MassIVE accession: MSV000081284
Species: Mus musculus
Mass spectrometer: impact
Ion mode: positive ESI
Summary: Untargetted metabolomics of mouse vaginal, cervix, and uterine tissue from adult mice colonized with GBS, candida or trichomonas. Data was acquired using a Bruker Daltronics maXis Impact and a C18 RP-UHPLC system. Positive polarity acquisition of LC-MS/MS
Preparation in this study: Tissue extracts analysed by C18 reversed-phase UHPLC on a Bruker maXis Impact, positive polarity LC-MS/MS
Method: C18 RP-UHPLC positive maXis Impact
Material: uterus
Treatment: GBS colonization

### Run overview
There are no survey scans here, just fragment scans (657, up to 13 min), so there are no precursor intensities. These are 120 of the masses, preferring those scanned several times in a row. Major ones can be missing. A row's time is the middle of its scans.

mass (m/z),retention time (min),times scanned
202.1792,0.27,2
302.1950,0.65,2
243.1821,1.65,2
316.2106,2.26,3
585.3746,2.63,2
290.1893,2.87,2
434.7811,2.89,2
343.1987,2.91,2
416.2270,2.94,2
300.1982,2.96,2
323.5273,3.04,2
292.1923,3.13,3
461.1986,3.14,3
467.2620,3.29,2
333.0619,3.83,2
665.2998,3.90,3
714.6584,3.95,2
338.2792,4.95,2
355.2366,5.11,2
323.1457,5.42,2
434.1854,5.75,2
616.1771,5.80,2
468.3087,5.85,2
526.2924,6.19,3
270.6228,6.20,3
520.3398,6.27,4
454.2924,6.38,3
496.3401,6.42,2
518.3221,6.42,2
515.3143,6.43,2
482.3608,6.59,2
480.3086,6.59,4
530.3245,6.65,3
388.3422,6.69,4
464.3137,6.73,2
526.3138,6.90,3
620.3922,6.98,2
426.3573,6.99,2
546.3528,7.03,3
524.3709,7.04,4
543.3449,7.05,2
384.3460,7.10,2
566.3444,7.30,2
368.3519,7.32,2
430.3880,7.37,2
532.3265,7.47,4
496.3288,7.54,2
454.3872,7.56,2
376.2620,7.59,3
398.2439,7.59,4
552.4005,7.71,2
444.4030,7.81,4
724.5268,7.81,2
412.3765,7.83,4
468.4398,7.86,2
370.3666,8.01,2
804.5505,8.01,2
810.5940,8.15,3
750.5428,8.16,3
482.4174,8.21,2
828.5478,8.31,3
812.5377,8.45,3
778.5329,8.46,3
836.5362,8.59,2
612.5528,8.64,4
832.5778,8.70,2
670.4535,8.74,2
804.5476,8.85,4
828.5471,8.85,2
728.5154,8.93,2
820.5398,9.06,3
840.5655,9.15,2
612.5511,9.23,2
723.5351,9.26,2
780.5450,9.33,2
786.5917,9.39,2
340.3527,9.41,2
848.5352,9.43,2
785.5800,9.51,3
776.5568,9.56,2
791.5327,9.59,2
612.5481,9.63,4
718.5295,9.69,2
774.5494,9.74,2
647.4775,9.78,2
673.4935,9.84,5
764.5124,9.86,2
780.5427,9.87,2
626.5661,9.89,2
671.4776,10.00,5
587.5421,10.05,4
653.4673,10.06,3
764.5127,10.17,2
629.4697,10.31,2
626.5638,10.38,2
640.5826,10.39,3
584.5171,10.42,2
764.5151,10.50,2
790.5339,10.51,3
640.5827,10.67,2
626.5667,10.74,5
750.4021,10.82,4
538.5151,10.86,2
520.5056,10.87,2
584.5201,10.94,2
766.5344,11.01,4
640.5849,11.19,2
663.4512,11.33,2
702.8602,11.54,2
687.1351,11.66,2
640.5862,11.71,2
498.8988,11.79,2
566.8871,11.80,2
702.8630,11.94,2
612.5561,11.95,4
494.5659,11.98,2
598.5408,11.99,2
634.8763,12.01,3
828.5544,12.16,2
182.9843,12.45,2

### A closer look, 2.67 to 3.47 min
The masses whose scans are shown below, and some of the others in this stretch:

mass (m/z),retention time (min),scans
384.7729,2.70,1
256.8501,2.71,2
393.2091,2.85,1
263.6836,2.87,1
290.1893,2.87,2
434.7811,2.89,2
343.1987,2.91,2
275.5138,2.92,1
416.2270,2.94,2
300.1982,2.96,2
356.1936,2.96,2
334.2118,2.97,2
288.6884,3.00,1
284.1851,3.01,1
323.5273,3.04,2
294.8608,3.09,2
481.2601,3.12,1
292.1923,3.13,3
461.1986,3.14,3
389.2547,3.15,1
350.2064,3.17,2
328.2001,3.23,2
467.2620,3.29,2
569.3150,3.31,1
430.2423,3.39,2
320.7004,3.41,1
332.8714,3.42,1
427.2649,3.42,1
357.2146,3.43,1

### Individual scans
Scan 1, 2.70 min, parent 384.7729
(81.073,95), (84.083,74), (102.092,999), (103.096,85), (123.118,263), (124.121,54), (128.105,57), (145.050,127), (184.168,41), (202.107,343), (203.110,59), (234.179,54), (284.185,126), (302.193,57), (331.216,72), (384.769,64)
Low-mass fragments fit 123.118 C9H15+, 102.092 C5H12NO+. Formula: undetermined. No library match.

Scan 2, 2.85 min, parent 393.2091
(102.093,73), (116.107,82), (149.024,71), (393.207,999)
Tentative composition C16H34NaO9+. This ion alone may not settle the call.

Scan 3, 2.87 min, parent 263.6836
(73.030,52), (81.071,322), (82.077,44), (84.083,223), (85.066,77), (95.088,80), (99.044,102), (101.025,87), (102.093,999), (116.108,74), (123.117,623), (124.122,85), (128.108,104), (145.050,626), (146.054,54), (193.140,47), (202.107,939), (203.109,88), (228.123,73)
Formula: undetermined. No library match.

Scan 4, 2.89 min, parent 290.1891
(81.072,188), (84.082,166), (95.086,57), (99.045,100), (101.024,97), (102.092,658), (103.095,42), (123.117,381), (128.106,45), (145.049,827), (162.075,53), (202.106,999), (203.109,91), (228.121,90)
Low-mass fragments fit 123.117 C9H15+, 102.092 C5H12NO+, 95.086 C7H11+, 84.082 C5H10N+. Formula: undetermined. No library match.

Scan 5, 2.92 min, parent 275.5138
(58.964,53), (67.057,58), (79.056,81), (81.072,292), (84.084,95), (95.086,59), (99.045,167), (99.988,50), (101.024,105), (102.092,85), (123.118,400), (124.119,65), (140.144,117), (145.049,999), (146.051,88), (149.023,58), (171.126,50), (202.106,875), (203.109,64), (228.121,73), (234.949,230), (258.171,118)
Likely inorganic or metal-containing ion. This scan alone may not settle the call. Confidence 0.75.

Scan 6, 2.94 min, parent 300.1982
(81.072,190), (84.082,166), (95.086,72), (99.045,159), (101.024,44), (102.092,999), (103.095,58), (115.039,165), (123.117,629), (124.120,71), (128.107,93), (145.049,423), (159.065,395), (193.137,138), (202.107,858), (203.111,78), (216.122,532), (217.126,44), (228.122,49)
Probably not a sample metabolite as such: magnesium adduct ion, MgC12H31NO4Na+. Confidence 0.56.

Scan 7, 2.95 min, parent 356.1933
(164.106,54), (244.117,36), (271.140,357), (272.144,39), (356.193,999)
Ion C18H27N3NaO3+, likely [M+Na]+ of C18H27N3O3; structure open. This ion alone may not settle the call. Confidence 0.85.
Peak assignments: 356.193: C18H27N3NaO3+ precursor | 271.140: C14H20N2NaO2+ (C4H7NO lost) | 164.106: C10H14NO+ (C8H13N2NaO2 lost)

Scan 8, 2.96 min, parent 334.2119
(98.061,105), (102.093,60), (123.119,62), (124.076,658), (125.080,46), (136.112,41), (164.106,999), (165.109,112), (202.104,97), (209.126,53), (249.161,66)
Comes out with scan 7, and the two masses fit one molecule, C18H27N3O3, as [M+Na]+ there and [M+H]+ here. That would make the ion C18H28N3O3+.
Chance of each structure for C18H27N3O3 [M+H]+: O=C1CCCN1C=CCC(CCN1CCCC1=O)N1CCCC1=O (in silico) (0.07) | O=C1CCCN1C1CC(N2CCCC2=O)CC(N2CCCC2=O)C1 (in silico) (0.03) | not listed (0.90)
Peak assignments: 249.161: C14H21N2O2+ (C4H7NO lost) | 164.106: C10H14NO+ (C8H14N2O2 lost) | 136.112: C9H14N+ (C9H14N2O3 lost) | 124.076: C7H10NO+ | 98.061: C5H8NO+

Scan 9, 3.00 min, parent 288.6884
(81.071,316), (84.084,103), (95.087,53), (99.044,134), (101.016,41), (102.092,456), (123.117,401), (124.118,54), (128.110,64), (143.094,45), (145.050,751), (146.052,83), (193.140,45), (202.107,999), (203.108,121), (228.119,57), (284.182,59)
Formula: undetermined. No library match.

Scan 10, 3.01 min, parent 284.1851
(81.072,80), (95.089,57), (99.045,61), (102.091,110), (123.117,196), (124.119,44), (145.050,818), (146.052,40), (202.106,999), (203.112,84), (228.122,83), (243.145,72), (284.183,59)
Tentative composition C15H26NO4+. This scan alone may not settle the call. Confidence 0.74.
Peak assignments: 284.183: C15H26NO4+ precursor | 228.122: C11H18NO4+ (C4H8 lost) | 202.106: C9H16NO4+ (C6H10 lost) | 145.050: C6H9O4+ (C9H17N lost) | 123.117: C9H15+ (C6H11NO4 lost) | 102.091: C5H12NO+ (C10H14O3 lost) | 99.045: C5H7O2+ (C10H19NO2 lost)

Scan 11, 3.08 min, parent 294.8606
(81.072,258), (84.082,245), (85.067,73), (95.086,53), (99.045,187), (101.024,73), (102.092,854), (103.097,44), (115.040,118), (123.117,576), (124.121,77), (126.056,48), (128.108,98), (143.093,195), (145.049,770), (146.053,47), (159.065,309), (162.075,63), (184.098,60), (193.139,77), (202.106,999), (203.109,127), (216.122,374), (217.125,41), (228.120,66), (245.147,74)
Formula: undetermined. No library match.

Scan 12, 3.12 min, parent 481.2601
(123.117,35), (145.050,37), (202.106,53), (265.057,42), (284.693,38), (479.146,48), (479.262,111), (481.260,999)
Tentative composition C20H42NaO11+. This ion alone may not settle the call.

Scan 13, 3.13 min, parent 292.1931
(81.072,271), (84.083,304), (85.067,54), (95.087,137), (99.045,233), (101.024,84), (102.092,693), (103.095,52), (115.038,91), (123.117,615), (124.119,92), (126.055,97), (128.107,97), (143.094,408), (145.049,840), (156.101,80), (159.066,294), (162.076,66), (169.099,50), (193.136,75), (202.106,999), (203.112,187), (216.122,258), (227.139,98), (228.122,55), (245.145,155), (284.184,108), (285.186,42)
Low-mass fragments fit 123.117 C9H15+, 99.045 C5H7O2+, 95.087 C7H11+. Formula: undetermined. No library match.

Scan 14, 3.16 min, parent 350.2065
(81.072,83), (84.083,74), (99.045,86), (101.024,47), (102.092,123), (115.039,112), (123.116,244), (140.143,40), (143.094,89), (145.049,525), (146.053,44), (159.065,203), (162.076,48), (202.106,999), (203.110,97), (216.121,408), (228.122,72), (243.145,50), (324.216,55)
Ion C18H28N3O4+, likely [M+H]+ of C18H27N3O4; structure open. This scan alone may not settle the call. Confidence 0.72.
Chance of each structure for C18H27N3O4 [M+H]+: Leu-Ala-Phe, CC(C)CC(N)C(=O)NC(C)C(=O)NC(Cc1ccccc1)C(=O)O (0.06) | Phe-Ala-Ile, CCC(C)C(NC(=O)C(C)NC(=O)C(N)Cc1ccccc1)C(=O)O (0.06) | Phe-Ile-Ala, CCC(C)C(NC(=O)C(N)Cc1ccccc1)C(=O)NC(C)C(=O)O (0.04) | Ala-Phe-Leu, CC(C)CC(NC(=O)C(Cc1ccccc1)NC(=O)C(C)N)C(=O)O (0.04) | Phe-Leu-Ala, CC(C)CC(NC(=O)C(N)Cc1ccccc1)C(=O)NC(C)C(=O)O (0.04) | not listed (0.76)
Peak assignments: 228.122: C11H18NO4+ (C7H10N2 lost) | 216.121: C10H18NO4+ (C8H10N2 lost) | 202.106: C9H16NO4+ (C9H12N2 lost) | 162.076: C6H12NO4+ (C12H16N2 lost) | 159.065: C7H11O4+ (C11H17N3 lost) | 145.049: C6H9O4+ | 140.143: C9H18N+ | 123.116: C9H15+ | 115.039: C5H7O3+ | 102.092: C5H12NO+ | 101.024: C4H5O3+ | 99.045: C5H7O2+

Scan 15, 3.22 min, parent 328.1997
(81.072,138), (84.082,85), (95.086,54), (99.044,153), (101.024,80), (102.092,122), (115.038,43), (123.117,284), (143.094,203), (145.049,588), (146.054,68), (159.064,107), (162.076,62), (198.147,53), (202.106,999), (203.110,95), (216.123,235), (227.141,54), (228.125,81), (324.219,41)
Low-mass fragments fit 123.117 C9H15+, 95.086 C7H11+. Formula: undetermined. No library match.

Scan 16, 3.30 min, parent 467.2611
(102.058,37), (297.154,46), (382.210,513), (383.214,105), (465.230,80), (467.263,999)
Tentative composition C24H36N4NaO4+. Confidence 0.56.
Chance of each structure for C24H36N4O4 [M+Na]+: CCCNC(=O)N(C)CC1Oc2ncc(C3=CCCC3)cc2C(=O)N(C(C)CO)CC1C (0.07) | CC(C)NC(=O)N1CCC(CC(=O)O)C(CCN2CC3CC(C2)c2cccc(=O)n2C3)C1 (0.04) | not listed (0.89)

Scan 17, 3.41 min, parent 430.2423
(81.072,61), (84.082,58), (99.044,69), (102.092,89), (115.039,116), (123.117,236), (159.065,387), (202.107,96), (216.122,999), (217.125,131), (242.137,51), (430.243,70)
[M+H]+ of C21H35NO8, probably COC(=O)CCC(=O)OCCN1C(C)(C)CC(OC(=O)CCC(=O)OC)CC1(C)C. Confidence 0.78.
Chance of each structure for C21H35NO8 [M+H]+: COC(=O)CCC(=O)OCCN1C(C)(C)CC(OC(=O)CCC(=O)OC)CC1(C)C (0.78) | not listed (0.22)
Peak assignments: 430.243: C21H36NO8+ precursor | 242.137: C12H20NO4+ (C9H16O4 lost) | 216.122: C10H18NO4+ | 202.107: C9H16NO4+ | 159.065: C7H11O4+ (*CCOC(=O)CCC(=O)OC) | 123.117: C9H15+ | 115.039: C5H7O3+ (*C(=O)CCC(=O)OC) | 102.092: C5H12NO+ | 99.044: C5H7O2+

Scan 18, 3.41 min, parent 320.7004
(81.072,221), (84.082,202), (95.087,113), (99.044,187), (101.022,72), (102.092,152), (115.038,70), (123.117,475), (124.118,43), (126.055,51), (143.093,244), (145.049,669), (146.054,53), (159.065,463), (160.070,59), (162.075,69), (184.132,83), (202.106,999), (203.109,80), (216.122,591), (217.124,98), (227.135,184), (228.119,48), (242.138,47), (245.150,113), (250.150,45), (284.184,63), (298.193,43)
Low-mass fragments fit 95.087 C7H11+. Formula: undetermined. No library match.

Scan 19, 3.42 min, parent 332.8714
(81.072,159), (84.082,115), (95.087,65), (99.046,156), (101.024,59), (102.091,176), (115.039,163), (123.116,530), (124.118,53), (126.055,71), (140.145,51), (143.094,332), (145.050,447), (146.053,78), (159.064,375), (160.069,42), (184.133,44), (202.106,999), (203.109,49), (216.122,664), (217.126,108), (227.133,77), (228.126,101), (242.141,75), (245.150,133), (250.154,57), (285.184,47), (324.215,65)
Low-mass fragments fit 123.116 C9H15+, 115.039 C5H7O3+. Formula: undetermined. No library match.

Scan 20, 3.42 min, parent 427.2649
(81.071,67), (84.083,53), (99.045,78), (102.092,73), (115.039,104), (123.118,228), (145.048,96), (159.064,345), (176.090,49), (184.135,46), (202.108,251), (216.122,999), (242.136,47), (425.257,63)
Low-mass fragments fit 123.118 C9H15+, 115.039 C5H7O3+, 102.092 C5H12NO+, 99.045 C5H7O2+. Formula: undetermined. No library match.

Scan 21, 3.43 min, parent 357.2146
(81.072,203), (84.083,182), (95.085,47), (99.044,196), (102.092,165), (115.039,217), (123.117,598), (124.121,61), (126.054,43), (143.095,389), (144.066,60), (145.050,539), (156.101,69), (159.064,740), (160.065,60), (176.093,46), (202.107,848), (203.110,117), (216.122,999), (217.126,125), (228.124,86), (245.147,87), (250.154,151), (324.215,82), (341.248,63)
Probably not a sample metabolite as such: magnesium adduct ion, MgC17H34N2O2Cl+. Confidence 0.51.

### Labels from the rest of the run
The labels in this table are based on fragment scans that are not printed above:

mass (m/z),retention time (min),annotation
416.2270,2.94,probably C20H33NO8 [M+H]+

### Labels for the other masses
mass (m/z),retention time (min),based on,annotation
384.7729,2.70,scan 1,unknown
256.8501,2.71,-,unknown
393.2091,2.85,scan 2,tentatively C16H34NaO9+
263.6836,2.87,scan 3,unknown
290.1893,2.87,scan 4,unknown
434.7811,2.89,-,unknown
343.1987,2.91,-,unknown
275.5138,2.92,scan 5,probably an inorganic or metal-containing ion
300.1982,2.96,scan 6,probably a magnesium adduct ion
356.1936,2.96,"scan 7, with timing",probably [M+Na]+ of the molecule that gives 334.2118 (C18H27N3O3)
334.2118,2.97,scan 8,probably C18H27N3O3 [M+H]+
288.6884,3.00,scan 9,unknown
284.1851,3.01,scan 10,tentatively C15H26NO4+
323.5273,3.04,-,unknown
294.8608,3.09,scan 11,unknown
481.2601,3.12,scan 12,tentatively C20H42NaO11+
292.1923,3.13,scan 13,unknown
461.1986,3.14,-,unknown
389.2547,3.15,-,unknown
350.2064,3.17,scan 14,probably C18H27N3O4 [M+H]+
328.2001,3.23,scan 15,unknown
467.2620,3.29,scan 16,tentatively C24H36N4NaO4+
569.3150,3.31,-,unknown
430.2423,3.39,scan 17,"likely COC(=O)CCC(=O)OCCN1C(C)(C)CC(OC(=O)CCC(=O)OC)CC1(C)C, C21H35NO8 [M+H]+, usually a lab contaminant"
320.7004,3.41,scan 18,unknown
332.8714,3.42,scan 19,unknown
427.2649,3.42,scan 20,unknown
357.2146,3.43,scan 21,probably a magnesium adduct ion

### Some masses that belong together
- At 2.97 min, 2 masses probably come from one molecule, C18H27N3O3: 334.2118 [M+H]+ and 356.1936 [M+Na]+.